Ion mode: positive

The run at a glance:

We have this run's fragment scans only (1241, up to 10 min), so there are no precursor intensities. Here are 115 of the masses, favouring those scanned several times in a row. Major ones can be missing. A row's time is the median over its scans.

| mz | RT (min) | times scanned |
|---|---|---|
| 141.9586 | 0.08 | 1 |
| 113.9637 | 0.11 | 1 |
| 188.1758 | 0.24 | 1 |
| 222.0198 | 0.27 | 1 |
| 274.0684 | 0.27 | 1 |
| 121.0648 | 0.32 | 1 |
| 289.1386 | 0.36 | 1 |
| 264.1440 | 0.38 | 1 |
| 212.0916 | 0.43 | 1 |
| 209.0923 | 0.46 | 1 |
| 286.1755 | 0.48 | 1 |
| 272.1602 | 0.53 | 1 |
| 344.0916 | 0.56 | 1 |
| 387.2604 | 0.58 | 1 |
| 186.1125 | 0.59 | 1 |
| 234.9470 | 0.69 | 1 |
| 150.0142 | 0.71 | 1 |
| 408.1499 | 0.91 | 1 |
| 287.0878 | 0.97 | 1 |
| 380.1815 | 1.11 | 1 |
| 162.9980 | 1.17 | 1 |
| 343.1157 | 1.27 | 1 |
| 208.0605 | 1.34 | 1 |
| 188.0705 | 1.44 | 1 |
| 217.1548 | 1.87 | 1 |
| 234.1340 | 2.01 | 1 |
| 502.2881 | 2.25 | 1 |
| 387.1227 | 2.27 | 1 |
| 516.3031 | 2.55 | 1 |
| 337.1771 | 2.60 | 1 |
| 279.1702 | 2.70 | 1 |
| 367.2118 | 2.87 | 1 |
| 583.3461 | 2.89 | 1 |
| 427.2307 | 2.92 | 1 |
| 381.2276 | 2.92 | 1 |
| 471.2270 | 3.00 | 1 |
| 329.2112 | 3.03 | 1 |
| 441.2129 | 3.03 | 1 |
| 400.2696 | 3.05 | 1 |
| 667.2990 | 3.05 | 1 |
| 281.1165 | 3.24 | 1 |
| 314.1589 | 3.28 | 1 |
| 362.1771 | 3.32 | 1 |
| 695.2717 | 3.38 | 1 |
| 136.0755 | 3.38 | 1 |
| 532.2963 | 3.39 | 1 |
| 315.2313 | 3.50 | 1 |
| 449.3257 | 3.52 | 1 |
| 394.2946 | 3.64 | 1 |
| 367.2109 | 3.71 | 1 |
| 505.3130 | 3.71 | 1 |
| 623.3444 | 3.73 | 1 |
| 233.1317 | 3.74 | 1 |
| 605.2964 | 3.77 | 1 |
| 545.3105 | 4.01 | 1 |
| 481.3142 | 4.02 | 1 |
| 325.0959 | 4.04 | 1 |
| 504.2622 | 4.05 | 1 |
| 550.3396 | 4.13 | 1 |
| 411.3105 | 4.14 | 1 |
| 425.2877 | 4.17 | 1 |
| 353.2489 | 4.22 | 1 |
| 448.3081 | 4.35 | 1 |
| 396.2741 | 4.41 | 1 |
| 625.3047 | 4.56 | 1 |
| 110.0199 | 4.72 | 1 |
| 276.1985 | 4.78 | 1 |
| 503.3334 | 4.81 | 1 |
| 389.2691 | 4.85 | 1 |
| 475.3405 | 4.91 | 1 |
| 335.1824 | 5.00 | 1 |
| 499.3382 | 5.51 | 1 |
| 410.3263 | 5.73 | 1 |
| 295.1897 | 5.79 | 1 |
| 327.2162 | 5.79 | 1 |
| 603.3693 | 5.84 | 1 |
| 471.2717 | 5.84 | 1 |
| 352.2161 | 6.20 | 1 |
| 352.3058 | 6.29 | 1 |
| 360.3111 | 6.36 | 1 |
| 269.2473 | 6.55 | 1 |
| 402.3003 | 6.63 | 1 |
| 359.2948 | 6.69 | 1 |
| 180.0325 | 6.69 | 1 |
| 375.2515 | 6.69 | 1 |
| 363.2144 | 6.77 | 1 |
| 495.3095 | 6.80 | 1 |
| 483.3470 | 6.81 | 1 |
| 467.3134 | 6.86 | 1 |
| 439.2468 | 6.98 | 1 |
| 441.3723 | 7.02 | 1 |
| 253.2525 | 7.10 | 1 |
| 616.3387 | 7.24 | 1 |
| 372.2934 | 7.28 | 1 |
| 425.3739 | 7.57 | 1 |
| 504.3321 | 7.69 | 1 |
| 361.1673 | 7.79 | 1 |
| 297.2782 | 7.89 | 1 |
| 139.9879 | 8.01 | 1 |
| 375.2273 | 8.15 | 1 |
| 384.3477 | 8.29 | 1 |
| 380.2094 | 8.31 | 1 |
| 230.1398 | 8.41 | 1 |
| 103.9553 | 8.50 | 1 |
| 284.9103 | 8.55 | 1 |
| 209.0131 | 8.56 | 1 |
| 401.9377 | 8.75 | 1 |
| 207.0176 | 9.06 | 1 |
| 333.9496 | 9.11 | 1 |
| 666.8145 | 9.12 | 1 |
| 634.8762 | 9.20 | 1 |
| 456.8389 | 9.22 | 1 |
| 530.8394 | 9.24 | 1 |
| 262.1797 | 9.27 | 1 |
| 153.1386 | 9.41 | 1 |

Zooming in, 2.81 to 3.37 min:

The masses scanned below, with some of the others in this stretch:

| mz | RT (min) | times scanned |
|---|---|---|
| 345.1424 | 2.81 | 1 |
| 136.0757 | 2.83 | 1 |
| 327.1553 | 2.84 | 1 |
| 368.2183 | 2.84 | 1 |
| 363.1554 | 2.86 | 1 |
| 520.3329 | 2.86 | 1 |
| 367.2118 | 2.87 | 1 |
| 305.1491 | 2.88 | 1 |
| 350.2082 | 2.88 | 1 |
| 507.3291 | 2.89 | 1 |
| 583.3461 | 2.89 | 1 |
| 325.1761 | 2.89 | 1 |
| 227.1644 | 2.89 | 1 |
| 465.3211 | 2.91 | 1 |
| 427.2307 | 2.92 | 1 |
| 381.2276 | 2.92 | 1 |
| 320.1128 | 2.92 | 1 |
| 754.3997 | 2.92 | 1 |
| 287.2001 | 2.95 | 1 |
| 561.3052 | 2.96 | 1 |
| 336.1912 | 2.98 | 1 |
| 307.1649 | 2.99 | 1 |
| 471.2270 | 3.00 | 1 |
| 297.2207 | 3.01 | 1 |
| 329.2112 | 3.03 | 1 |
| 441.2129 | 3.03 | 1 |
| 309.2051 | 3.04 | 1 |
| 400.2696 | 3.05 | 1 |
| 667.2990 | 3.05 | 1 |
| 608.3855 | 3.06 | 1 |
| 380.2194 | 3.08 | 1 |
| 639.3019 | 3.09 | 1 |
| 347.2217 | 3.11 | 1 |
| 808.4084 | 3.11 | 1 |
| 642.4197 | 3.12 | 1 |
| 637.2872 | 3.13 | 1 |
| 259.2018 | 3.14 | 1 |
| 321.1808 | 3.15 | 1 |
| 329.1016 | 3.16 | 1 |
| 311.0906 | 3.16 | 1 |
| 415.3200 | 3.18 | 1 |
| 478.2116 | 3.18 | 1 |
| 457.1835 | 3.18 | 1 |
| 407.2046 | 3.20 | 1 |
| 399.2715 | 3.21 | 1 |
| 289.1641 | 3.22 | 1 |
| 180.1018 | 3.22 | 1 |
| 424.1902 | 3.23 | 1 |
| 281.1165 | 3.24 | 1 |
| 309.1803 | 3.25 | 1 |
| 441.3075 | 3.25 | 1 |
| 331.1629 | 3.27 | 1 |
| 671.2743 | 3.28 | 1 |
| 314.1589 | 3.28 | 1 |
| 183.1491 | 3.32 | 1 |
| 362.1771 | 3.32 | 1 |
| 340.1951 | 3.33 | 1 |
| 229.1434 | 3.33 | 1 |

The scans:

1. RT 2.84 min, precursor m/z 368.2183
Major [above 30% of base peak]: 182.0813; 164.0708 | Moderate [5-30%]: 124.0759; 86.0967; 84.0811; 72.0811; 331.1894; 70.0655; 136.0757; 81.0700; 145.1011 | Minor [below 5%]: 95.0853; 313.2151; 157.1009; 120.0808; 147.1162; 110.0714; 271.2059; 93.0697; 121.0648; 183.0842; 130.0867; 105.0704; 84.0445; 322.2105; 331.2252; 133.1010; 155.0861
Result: Tentative composition C18H30N3O5+. Another ion of the same compound would help confirm this. Confidence 0.70.
Peak formulas, by exact mass: 70.0655: C4H8N+; 72.0811: C4H10N+; 81.0700: C6H9+; 84.0811: C5H10N+; 86.0967: C5H12N+; 95.0853: C7H11+; 124.0759: C7H10NO+; 136.0757: C8H10NO+; 145.1011: C11H13+; 164.0708: C9H10NO2+; 182.0813: C9H12NO3+ (loss of C9H18N2O2); 331.1894: C18H25N3O3+•

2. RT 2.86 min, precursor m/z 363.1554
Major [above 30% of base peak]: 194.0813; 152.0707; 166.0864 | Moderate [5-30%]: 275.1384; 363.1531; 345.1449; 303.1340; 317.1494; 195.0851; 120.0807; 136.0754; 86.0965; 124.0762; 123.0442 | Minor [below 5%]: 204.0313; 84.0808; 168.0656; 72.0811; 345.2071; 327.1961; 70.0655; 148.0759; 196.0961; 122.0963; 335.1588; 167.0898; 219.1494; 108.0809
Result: Ion C18H23N2O6+, likely [M+H]+ of C18H22N2O6; structure open. Confidence 0.97.
Peak formulas, by exact mass: 84.0808: C5H10N+; 86.0965: C5H12N+; 120.0807: C8H10N+; 123.0442: C7H7O2+; 124.0762: C7H10NO+; 136.0754: C8H10NO+; 152.0707: C8H10NO2+; 166.0864: C9H12NO2+ (loss of C9H11NO4); 194.0813: C10H12NO3+ (loss of C8H11NO3); 275.1384: C15H19N2O3+ (loss of C3H4O3); 303.1340: C16H19N2O4+ (loss of C2H4O2); 317.1494: C17H21N2O4+ (loss of CH2O2); 345.1449: C18H21N2O5+ (loss of H2O); 363.1531: precursor

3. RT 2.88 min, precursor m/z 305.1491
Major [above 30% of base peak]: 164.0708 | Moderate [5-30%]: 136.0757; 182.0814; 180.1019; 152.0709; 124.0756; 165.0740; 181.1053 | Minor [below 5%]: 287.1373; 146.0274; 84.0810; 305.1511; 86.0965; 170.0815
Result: Ion formula C16H21N2O4+; adduct and structure open. Confidence 1.00.
Peak formulas, by exact mass: 84.0810: C5H10N+; 124.0756: C7H10NO+ (loss of C9H11NO3); 136.0757: C8H10NO+ (loss of C8H11NO3); 152.0709: C8H10NO2+ (loss of C8H11NO2); 164.0708: C9H10NO2+ (loss of C7H11NO2); 180.1019: C10H14NO2+ (loss of C6H7NO2); 182.0814: C9H12NO3+ (loss of C7H9NO); 305.1511: precursor

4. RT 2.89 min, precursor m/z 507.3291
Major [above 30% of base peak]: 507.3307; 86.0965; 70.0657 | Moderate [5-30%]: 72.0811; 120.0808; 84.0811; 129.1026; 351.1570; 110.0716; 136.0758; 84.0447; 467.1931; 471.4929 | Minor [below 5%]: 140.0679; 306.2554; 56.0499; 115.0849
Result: Low-mass fragments fit 136.0758 C8H10NO+, 129.1026 C6H13N2O+, 120.0808 C8H10N+, 86.0965 C5H12N+, 84.0811 C5H10N+, 84.0447 C4H6NO+, 72.0811 C4H10N+, 70.0657 C4H8N+, 56.0499 C3H6N+.

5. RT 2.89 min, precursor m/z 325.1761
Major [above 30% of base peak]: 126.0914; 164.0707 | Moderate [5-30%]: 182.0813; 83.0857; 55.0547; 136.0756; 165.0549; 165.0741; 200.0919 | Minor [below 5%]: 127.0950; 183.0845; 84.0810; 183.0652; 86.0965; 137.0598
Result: Tentative composition C16H25N2O5+. Confidence 0.58.
Peak formulas, by exact mass: 55.0547: C4H7+; 83.0857: C6H11+; 126.0914: C7H12NO+ (loss of C9H13NO4); 136.0756: C8H10NO+ (loss of C8H15NO4); 164.0707: C9H10NO2+ (loss of C7H15NO3); 165.0549: C9H9O3+ (loss of C7H16N2O2); 182.0813: C9H12NO3+ (loss of C7H13NO2); 200.0919: C9H14NO4+ (loss of C7H11NO)

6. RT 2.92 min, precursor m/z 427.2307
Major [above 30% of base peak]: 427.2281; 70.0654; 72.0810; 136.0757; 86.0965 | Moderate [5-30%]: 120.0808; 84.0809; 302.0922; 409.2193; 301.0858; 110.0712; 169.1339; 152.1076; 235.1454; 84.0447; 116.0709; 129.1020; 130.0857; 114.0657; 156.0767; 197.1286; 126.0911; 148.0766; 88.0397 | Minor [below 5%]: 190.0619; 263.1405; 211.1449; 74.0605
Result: Precursor loses H2O to 409.2193. Low-mass fragments fit 169.1339 C9H17N2O+, 156.0767 C6H10N3O2+, 152.1076 C9H14NO+, 136.0757 C8H10NO+, 120.0808 C8H10N+, 116.0709 C5H10NO2+, 114.0657 C4H8N3O+, 110.0712 C5H8N3+, 88.0397 C3H6NO2+, 86.0965 C5H12N+, 84.0809 C5H10N+, 84.0447 C4H6NO+, 74.0605 C3H8NO+, 72.0810 C4H10N+, 70.0654 C4H8N+. Formula candidates: C18H31N6O6+, score 0.15.

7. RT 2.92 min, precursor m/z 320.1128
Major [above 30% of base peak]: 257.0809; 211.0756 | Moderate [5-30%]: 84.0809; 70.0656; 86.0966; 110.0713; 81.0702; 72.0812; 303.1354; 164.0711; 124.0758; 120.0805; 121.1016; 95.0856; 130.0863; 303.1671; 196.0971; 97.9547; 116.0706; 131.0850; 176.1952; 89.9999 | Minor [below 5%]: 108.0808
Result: Ion formula C16H18NO6+; adduct and structure open. Confidence 0.99.
Peak formulas, by exact mass: 81.0702: C6H9+; 95.0856: C7H11+; 121.1016: C9H13+ (loss of C7H5NO6); 131.0850: C10H11+ (loss of C6H7NO6); 164.0711: C9H10NO2+ (loss of C7H8O4); 196.0971: C10H14NO3+ (loss of C6H4O3); 211.0756: C14H11O2+ (loss of C2H7NO4); 257.0809: C15H13O4+ (loss of CH5NO2)

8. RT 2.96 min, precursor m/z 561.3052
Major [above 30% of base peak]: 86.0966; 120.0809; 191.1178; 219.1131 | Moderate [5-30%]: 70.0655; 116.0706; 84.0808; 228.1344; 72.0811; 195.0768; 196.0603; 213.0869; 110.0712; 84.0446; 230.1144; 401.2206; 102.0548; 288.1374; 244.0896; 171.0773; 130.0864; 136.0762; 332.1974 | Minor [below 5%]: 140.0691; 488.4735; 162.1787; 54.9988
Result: Ion C27H41N6O7+, likely [M+H]+ of C27H40N6O7; structure open. Confidence 0.93.
Peak formulas, by exact mass: 70.0655: C4H8N+; 72.0811: C4H10N+; 84.0446: C4H6NO+; 84.0808: C5H10N+; 86.0966: C5H12N+; 102.0548: C4H8NO2+; 110.0712: C5H8N3+; 116.0706: C5H10NO2+; 120.0809: C8H10N+; 130.0864: C6H12NO2+; 136.0762: C8H10NO+; 171.0773: C7H11N2O3+; 191.1178: C11H15N2O+; 195.0768: C9H11N2O3+; 196.0603: C9H10NO4+; 213.0869: C9H13N2O4+; 219.1131: C12H15N2O2+; 228.1344: C10H18N3O3+; 230.1144: C9H16N3O4+; 332.1974: C18H26N3O3+

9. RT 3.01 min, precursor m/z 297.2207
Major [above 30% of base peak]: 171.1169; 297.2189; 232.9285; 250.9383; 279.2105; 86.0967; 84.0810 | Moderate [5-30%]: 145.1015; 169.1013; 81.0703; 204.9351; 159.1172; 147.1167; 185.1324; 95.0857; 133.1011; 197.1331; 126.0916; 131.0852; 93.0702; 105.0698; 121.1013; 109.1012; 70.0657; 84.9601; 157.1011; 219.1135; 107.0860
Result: Precursor loses H2O to 279.2105. Low-mass fragments fit 171.1169 C13H15+, 169.1013 C13H13+, 159.1172 C12H15+, 157.1011 C12H13+, 147.1167 C11H15+, 145.1015 C11H13+, 133.1011 C10H13+, 131.0852 C10H11+, 121.1013 C9H13+, 109.1012 C8H13+, 107.0860 C8H11+, 105.0698 C8H9+, 95.0857 C7H11+, 93.0702 C7H9+, 86.0967 C5H12N+, 84.0810 C5H10N+, 81.0703 C6H9+, 70.0657 C4H8N+.

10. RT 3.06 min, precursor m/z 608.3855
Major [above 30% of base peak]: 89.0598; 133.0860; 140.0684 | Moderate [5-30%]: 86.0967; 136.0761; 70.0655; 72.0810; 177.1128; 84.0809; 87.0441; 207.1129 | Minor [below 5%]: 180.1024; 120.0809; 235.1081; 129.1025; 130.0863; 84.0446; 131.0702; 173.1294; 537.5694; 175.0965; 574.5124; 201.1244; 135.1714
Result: Ion formula C26H58NO14+; adduct and structure open. Confidence 1.00.
Peak formulas, by exact mass: 87.0441: C4H7O2+; 89.0598: C4H9O2+; 133.0860: C6H13O3+; 177.1128: C8H17O4+; 180.1024: C10H14NO2+

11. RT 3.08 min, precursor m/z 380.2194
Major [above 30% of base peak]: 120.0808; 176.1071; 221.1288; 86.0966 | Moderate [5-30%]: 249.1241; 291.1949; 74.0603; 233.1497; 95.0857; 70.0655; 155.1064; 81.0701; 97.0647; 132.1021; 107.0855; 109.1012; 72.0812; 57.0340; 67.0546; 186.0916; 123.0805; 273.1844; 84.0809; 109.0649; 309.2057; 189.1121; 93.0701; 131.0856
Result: Ion C19H30N3O5+, likely [M+H]+ of C19H29N3O5; structure open. Confidence 0.98.
Peak formulas, by exact mass: 57.0340: C3H5O+; 67.0546: C5H7+; 70.0655: C4H8N+; 72.0812: C4H10N+; 74.0603: C3H8NO+; 81.0701: C6H9+; 84.0809: C5H10N+; 86.0966: C5H12N+; 93.0701: C7H9+; 95.0857: C7H11+; 97.0647: C6H9O+; 107.0855: C8H11+; 109.0649: C7H9O+; 109.1012: C8H13+; 120.0808: C8H10N+; 123.0805: C8H11O+; 131.0856: C10H11+; 132.1021: C6H14NO2+; 155.1064: C9H15O2+; 176.1071: C11H14NO+; 186.0916: C12H12NO+ (loss of C7H18N2O4); 189.1121: C9H17O4+ (loss of C10H13N3O); 221.1288: C12H17N2O2+ (loss of C7H13NO3); 233.1497: C10H21N2O4+ (loss of C9H9NO); 249.1241: C13H17N2O3+ (loss of C6H13NO2); 273.1844: C18H25O2+ (loss of CH5N3O3); 291.1949: C18H27O3+ (loss of CH3N3O2); 309.2057: C18H29O4+ (loss of CHN3O)

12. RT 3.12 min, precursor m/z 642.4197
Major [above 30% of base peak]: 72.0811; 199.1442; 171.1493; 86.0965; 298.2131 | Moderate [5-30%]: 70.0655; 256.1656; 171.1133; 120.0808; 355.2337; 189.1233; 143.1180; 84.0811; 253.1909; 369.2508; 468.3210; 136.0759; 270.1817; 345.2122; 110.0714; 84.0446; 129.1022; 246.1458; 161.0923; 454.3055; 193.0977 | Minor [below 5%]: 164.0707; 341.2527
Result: Ion C30H56N7O8+, likely [M+H]+ of C30H55N7O8; structure open. Confidence 0.92. Likely class: Polypeptides.
Peak formulas, by exact mass: 70.0655: C4H8N+; 72.0811: C4H10N+; 84.0446: C4H6NO+; 84.0811: C5H10N+; 86.0965: C5H12N+; 110.0714: C5H8N3+; 120.0808: C8H10N+; 129.1022: C6H13N2O+; 136.0759: C8H10NO+; 143.1180: C7H15N2O+; 161.0923: C6H13N2O3+; 164.0707: C9H10NO2+; 171.1133: C8H15N2O2+; 171.1493: C9H19N2O+; 189.1233: C8H17N2O3+; 193.0977: C10H13N2O2+; 199.1442: C10H19N2O2+; 253.1909: C14H25N2O2+; 256.1656: C12H22N3O3+; 270.1817: C13H24N3O3+; 298.2131: C15H28N3O3+; 369.2508: C18H33N4O4+; 454.3055: C27H40N3O3+; 468.3210: C28H42N3O3+

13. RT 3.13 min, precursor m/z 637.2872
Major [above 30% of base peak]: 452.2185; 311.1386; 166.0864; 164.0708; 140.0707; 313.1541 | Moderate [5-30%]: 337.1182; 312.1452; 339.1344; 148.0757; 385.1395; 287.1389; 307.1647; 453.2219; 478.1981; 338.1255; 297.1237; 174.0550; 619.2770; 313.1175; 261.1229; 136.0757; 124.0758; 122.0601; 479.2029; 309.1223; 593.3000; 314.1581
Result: Ion C33H41N4O9+, likely [M+H]+ of C33H40N4O9; structure open. Confidence 0.91.
Possible structures for C33H40N4O9 [M+H]+ (probability): CC1=C(CCC(=O)O)C(=Cc2[nH]c(CC3NC(=O)C(C(O)CO)=C3C)c(C)c2CCC(=O)O)N=C1C=C1NC(=O)C(C)=C1CCO (in silico) 0.06; Cc1c(C=O)[nH]c(Cc2[nH]c3c(c2C)C(=O)C(C(=O)O)C3c2[nH]c(CC3NC(=O)C(CO)C3C)c(C)c2CCC(=O)O)c1CCO (in silico) 0.05; not listed 0.89
Peak formulas, by exact mass: 122.0601: C7H8NO+; 124.0758: C7H10NO+; 136.0757: C8H10NO+; 140.0707: C7H10NO2+; 148.0757: C9H10NO+; 164.0708: C9H10NO2+; 166.0864: C9H12NO2+; 174.0550: C10H8NO2+; 261.1229: C14H17N2O3+; 287.1389: C16H19N2O3+; 297.1237: C17H17N2O3+; 307.1647: C16H23N2O4+; 309.1223: C18H17N2O3+; 311.1386: C18H19N2O3+; 312.1452: C15H22NO6+; 313.1175: C17H17N2O4+; 313.1541: C18H21N2O3+; 337.1182: C19H17N2O4+; 338.1255: C19H18N2O4+•; 339.1344: C19H19N2O4+; 385.1395: C20H21N2O6+; 452.2185: C25H30N3O5+ (loss of C8H11NO4); 478.1981: C26H28N3O6+ (loss of C7H13NO3); 593.3000: C32H41N4O7+ (loss of CO2); 619.2770: C33H39N4O8+ (loss of H2O)

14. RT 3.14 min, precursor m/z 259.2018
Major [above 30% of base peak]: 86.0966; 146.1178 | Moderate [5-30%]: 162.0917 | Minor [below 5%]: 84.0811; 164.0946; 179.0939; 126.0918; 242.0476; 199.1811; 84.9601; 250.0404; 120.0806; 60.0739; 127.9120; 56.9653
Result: Tentatively Leu-leu-ome, COC(=O)C(CC(C)C)NC(=O)C(N)CC(C)C or a related isomer (C13H26N2O3, [M+H]+). Confidence 0.51.
Peak formulas, by exact mass: 84.0811: C5H10N+ (loss of C8H17NO3); 86.0966: C5H12N+ (loss of C8H15NO3); 146.1178: C7H16NO2+ (loss of C6H11NO)

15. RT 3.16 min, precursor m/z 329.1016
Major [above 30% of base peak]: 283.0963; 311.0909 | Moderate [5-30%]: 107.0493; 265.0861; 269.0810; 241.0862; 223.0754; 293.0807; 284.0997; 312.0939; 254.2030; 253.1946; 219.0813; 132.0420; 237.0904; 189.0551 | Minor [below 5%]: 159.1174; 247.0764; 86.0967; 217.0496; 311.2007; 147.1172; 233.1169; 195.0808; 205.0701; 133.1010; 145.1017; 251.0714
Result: Ion C18H17O6+, likely [M+H]+ of C18H16O6; structure open. Confidence 0.87.
Peak formulas, by exact mass: 107.0493: C7H7O+; 189.0551: C11H9O3+ (loss of C7H8O3); 217.0496: C12H9O4+ (loss of C6H8O2); 219.0813: C16H11O+ (loss of C2H6O5); 223.0754: C15H11O2+ (loss of C3H6O4); 237.0904: C16H13O2+ (loss of C2H4O4); 241.0862: C15H13O3+ (loss of C3H4O3); 247.0764: C17H11O2+; 265.0861: C17H13O3+ (loss of CH2O2 + H2O); 269.0810: C16H13O4+ (loss of C2H4O2); 283.0963: C17H15O4+ (loss of CH2O2); 293.0807: C18H13O4+ (loss of 2 H2O); 311.0909: C18H15O5+ (loss of H2O)

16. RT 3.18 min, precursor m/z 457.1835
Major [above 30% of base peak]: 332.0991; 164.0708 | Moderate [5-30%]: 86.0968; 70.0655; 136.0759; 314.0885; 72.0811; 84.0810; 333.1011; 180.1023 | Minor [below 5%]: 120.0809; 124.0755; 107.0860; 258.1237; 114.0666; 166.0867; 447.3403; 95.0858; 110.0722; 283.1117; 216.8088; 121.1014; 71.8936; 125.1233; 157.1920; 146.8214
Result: Low-mass fragments fit 136.0759 C8H10NO+, 86.0968 C5H12N+, 84.0810 C5H10N+, 72.0811 C4H10N+, 70.0655 C4H8N+.

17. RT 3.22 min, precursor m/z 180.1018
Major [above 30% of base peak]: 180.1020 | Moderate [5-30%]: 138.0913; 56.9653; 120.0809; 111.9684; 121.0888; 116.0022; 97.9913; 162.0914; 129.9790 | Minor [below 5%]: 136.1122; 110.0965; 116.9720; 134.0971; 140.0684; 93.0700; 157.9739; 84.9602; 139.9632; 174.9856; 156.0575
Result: Ion formula C10H14NO2+; adduct and structure open. Confidence 0.93.
Peak formulas, by exact mass: 93.0700: C7H9+ (loss of C3H5NO2); 110.0965: C7H12N+ (loss of C3H2O2); 120.0809: C8H10N+ (loss of C2H4O2); 121.0888: C8H11N+•; 134.0971: C9H12N+ (loss of CH2O2); 136.1122: C9H14N+ (loss of CO2); 138.0913: C8H12NO+ (loss of C2H2O); 162.0914: C10H12NO+ (loss of H2O); 180.1020: precursor

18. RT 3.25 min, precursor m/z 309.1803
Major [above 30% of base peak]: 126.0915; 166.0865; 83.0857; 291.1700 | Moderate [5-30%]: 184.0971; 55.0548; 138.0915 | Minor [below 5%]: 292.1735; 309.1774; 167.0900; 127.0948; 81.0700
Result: Best formula C16H24N2O4 as [M+H]+; not identified further.
Peak formulas, by exact mass: 55.0548: C4H7+; 83.0857: C6H11+; 126.0915: C7H12NO+ (loss of C9H13NO3); 138.0915: C8H12NO+ (loss of C8H13NO3); 166.0865: C9H12NO2+ (loss of C7H13NO2); 184.0971: C9H14NO3+ (loss of C7H11NO); 291.1700: C16H23N2O3+ (loss of H2O); 309.1774: precursor

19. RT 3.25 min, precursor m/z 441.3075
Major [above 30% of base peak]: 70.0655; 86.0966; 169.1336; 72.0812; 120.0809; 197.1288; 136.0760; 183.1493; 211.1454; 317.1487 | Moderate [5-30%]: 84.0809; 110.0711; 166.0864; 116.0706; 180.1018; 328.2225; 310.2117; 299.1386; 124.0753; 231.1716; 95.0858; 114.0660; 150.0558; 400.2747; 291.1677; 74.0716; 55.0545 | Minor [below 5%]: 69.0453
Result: Ion C22H41N4O5+, likely [M+H]+ of C22H40N4O5; structure open. Confidence 0.94.
Peak formulas, by exact mass: 55.0545: C4H7+; 69.0453: C3H5N2+; 70.0655: C4H8N+; 72.0812: C4H10N+; 84.0809: C5H10N+; 86.0966: C5H12N+; 95.0858: C7H11+; 110.0711: C5H8N3+; 114.0660: C4H8N3O+; 116.0706: C5H10NO2+; 120.0809: C8H10N+; 124.0753: C7H10NO+; 136.0760: C8H10NO+; 150.0558: C8H8NO2+; 166.0864: C9H12NO2+; 169.1336: C9H17N2O+; 180.1018: C10H14NO2+; 183.1493: C10H19N2O+; 197.1288: C10H17N2O2+; 231.1716: C11H23N2O3+; 291.1677: C11H23N4O5+ (loss of C11H18); 310.2117: C16H28N3O3+ (loss of C6H13NO2); 328.2225: C16H30N3O4+ (loss of C6H11NO)

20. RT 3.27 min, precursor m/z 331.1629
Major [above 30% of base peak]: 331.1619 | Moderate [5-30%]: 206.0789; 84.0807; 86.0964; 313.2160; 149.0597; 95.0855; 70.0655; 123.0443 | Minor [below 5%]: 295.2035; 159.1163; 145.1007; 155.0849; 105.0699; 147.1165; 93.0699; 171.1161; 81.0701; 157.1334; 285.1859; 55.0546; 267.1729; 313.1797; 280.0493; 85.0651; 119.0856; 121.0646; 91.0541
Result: Comes out with scan 18, and together they fit one molecule, C16H24N2O4, as [M+H]+ there and [M+Na]+ here. Going by this scan only: Low-mass fragments fit 159.1163 C12H15+, 155.0849 C12H11+, 147.1165 C11H15+, 145.1007 C11H13+, 123.0443 C7H7O2+, 119.0856 C9H11+, 105.0699 C8H9+, 95.0855 C7H11+, 93.0699 C7H9+, 91.0541 C7H7+, 86.0964 C5H12N+, 85.0651 C5H9O+, 84.0807 C5H10N+, 81.0701 C6H9+, 70.0655 C4H8N+, 55.0546 C4H7+.

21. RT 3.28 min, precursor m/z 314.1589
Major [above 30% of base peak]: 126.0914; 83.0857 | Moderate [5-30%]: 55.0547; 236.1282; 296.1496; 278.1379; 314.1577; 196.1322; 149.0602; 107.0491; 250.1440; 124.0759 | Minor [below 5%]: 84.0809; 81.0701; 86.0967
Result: Ion formula C15H24NO6+; adduct and structure open. Confidence 0.97.
Peak formulas, by exact mass: 55.0547: C4H7+; 83.0857: C6H11+; 107.0491: C7H7O+; 124.0759: C7H10NO+ (loss of C8H14O5); 126.0914: C7H12NO+ (loss of C8H12O5); 149.0602: C9H9O2+ (loss of C6H15NO4); 236.1282: C13H18NO3+ (loss of C2H6O3); 250.1440: C14H20NO3+ (loss of CH2O2 + H2O); 278.1379: C15H20NO4+ (loss of 2 H2O); 296.1496: C15H22NO5+ (loss of H2O); 314.1577: precursor

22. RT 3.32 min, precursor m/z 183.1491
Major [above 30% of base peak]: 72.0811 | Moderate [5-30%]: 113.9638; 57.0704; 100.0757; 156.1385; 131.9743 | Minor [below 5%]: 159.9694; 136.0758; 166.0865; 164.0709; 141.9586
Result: Ion formula C10H19N2O+; adduct and structure open. Confidence 1.00.
Peak formulas, by exact mass: 57.0704: C4H9+ (loss of C6H10N2O); 72.0811: C4H10N+ (loss of C6H9NO); 100.0757: C5H10NO+ (loss of C5H9N); 156.1385: C9H18NO+ (loss of HCN)

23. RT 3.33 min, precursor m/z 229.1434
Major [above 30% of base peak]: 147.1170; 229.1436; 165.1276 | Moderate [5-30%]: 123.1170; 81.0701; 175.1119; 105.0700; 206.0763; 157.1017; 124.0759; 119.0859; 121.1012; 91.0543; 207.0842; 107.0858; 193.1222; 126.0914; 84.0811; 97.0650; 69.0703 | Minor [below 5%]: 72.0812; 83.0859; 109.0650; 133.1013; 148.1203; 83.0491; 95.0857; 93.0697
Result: [M+H]+ of C12H20O4. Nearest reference: FA 12:2;O2; the fit is partial.
Peak formulas, by exact mass: 69.0703: C5H9+ (loss of C7H12O4); 81.0701: C6H9+ (loss of C6H12O4); 83.0491: C5H7O+ (loss of C7H14O3); 83.0859: C6H11+ (loss of C6H10O4); 91.0543: C7H7+; 93.0697: C7H9+ (loss of C5H12O4); 95.0857: C7H11+ (loss of C5H10O4); 97.0650: C6H9O+ (loss of C6H12O3); 105.0700: C8H9+; 107.0858: C8H11+ (loss of C4H10O4); 109.0650: C7H9O+ (loss of C5H12O3); 119.0859: C9H11+; 121.1012: C9H13+ (loss of C3H8O4); 123.1170: C9H15+ (loss of C3H6O4); 133.1013: C10H13+; 147.1170: C11H15+; 157.1017: C12H13+; 165.1276: C11H17O+ (loss of CH2O2 + H2O); 175.1119: C12H15O+ (loss of 3 H2O); 193.1222: C12H17O2+ (loss of 2 H2O); 229.1436: precursor

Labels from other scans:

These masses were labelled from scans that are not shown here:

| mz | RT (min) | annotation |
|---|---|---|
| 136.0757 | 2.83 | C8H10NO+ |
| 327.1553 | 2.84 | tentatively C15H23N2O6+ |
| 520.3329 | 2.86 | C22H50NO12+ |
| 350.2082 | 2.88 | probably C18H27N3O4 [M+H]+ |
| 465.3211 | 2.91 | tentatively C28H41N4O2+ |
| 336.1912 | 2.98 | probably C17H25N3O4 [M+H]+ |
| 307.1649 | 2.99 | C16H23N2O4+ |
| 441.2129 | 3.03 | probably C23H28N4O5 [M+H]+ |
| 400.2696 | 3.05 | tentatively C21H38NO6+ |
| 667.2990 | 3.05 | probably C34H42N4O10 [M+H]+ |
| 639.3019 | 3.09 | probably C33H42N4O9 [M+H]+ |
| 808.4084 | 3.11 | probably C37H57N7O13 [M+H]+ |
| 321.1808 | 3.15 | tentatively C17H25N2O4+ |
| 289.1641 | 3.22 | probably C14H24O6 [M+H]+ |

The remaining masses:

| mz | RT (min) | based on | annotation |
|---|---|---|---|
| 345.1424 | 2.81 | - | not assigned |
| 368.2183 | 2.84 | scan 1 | tentatively C18H30N3O5+ |
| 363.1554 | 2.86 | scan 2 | probably C18H22N2O6 [M+H]+ |
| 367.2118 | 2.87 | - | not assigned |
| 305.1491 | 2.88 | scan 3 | C16H21N2O4+ |
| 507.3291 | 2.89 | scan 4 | not assigned |
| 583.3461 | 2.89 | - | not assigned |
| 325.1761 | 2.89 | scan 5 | tentatively C16H25N2O5+ |
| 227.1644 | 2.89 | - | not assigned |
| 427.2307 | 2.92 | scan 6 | not assigned |
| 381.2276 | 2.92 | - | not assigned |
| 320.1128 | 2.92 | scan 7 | C16H18NO6+ |
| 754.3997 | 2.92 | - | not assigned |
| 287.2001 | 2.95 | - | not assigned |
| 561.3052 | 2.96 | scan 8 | probably C27H40N6O7 [M+H]+ |
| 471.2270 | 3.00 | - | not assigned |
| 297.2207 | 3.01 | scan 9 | not assigned |
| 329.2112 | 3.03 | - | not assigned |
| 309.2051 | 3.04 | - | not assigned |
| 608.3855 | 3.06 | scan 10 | C26H58NO14+ |
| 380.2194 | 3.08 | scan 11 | probably C19H29N3O5 [M+H]+ |
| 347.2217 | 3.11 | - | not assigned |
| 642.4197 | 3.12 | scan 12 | probably C30H55N7O8 [M+H]+ |
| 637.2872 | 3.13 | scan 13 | probably C33H40N4O9 [M+H]+ |
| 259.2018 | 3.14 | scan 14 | tentatively Leu-leu-ome or an isomer, C13H26N2O3 [M+H]+ |
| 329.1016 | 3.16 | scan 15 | probably C18H16O6 [M+H]+ |
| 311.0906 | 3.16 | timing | probably [M+H-H2O]+ of the molecule that gives 329.1016 (C18H16O6) |
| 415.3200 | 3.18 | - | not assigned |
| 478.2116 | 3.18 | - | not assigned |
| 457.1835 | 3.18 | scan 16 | not assigned |
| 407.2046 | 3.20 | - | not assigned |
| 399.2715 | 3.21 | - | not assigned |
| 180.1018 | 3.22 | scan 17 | C10H14NO2+ |
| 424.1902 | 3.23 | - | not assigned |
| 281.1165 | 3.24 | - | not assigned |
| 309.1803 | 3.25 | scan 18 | probably C16H24N2O4 [M+H]+ |
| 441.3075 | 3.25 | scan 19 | probably C22H40N4O5 [M+H]+ |
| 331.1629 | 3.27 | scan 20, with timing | probably [M+Na]+ of the molecule that gives 309.1803 (C16H24N2O4) |
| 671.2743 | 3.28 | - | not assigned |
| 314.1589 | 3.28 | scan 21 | C15H24NO6+ |
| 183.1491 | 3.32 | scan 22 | C10H19N2O+ |
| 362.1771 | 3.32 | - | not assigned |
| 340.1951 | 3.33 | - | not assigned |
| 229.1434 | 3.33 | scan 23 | tentatively FA 12:2;O2 or an isomer, C12H20O4 [M+H]+ |

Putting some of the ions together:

- At 3.16 min, 2 masses probably come from one molecule, C18H16O6: 329.1016 [M+H]+ and 311.0906 [M+H-H2O]+.
- At 3.25 min, 2 masses probably come from one molecule, C16H24N2O4: 309.1803 [M+H]+ and 331.1629 [M+Na]+.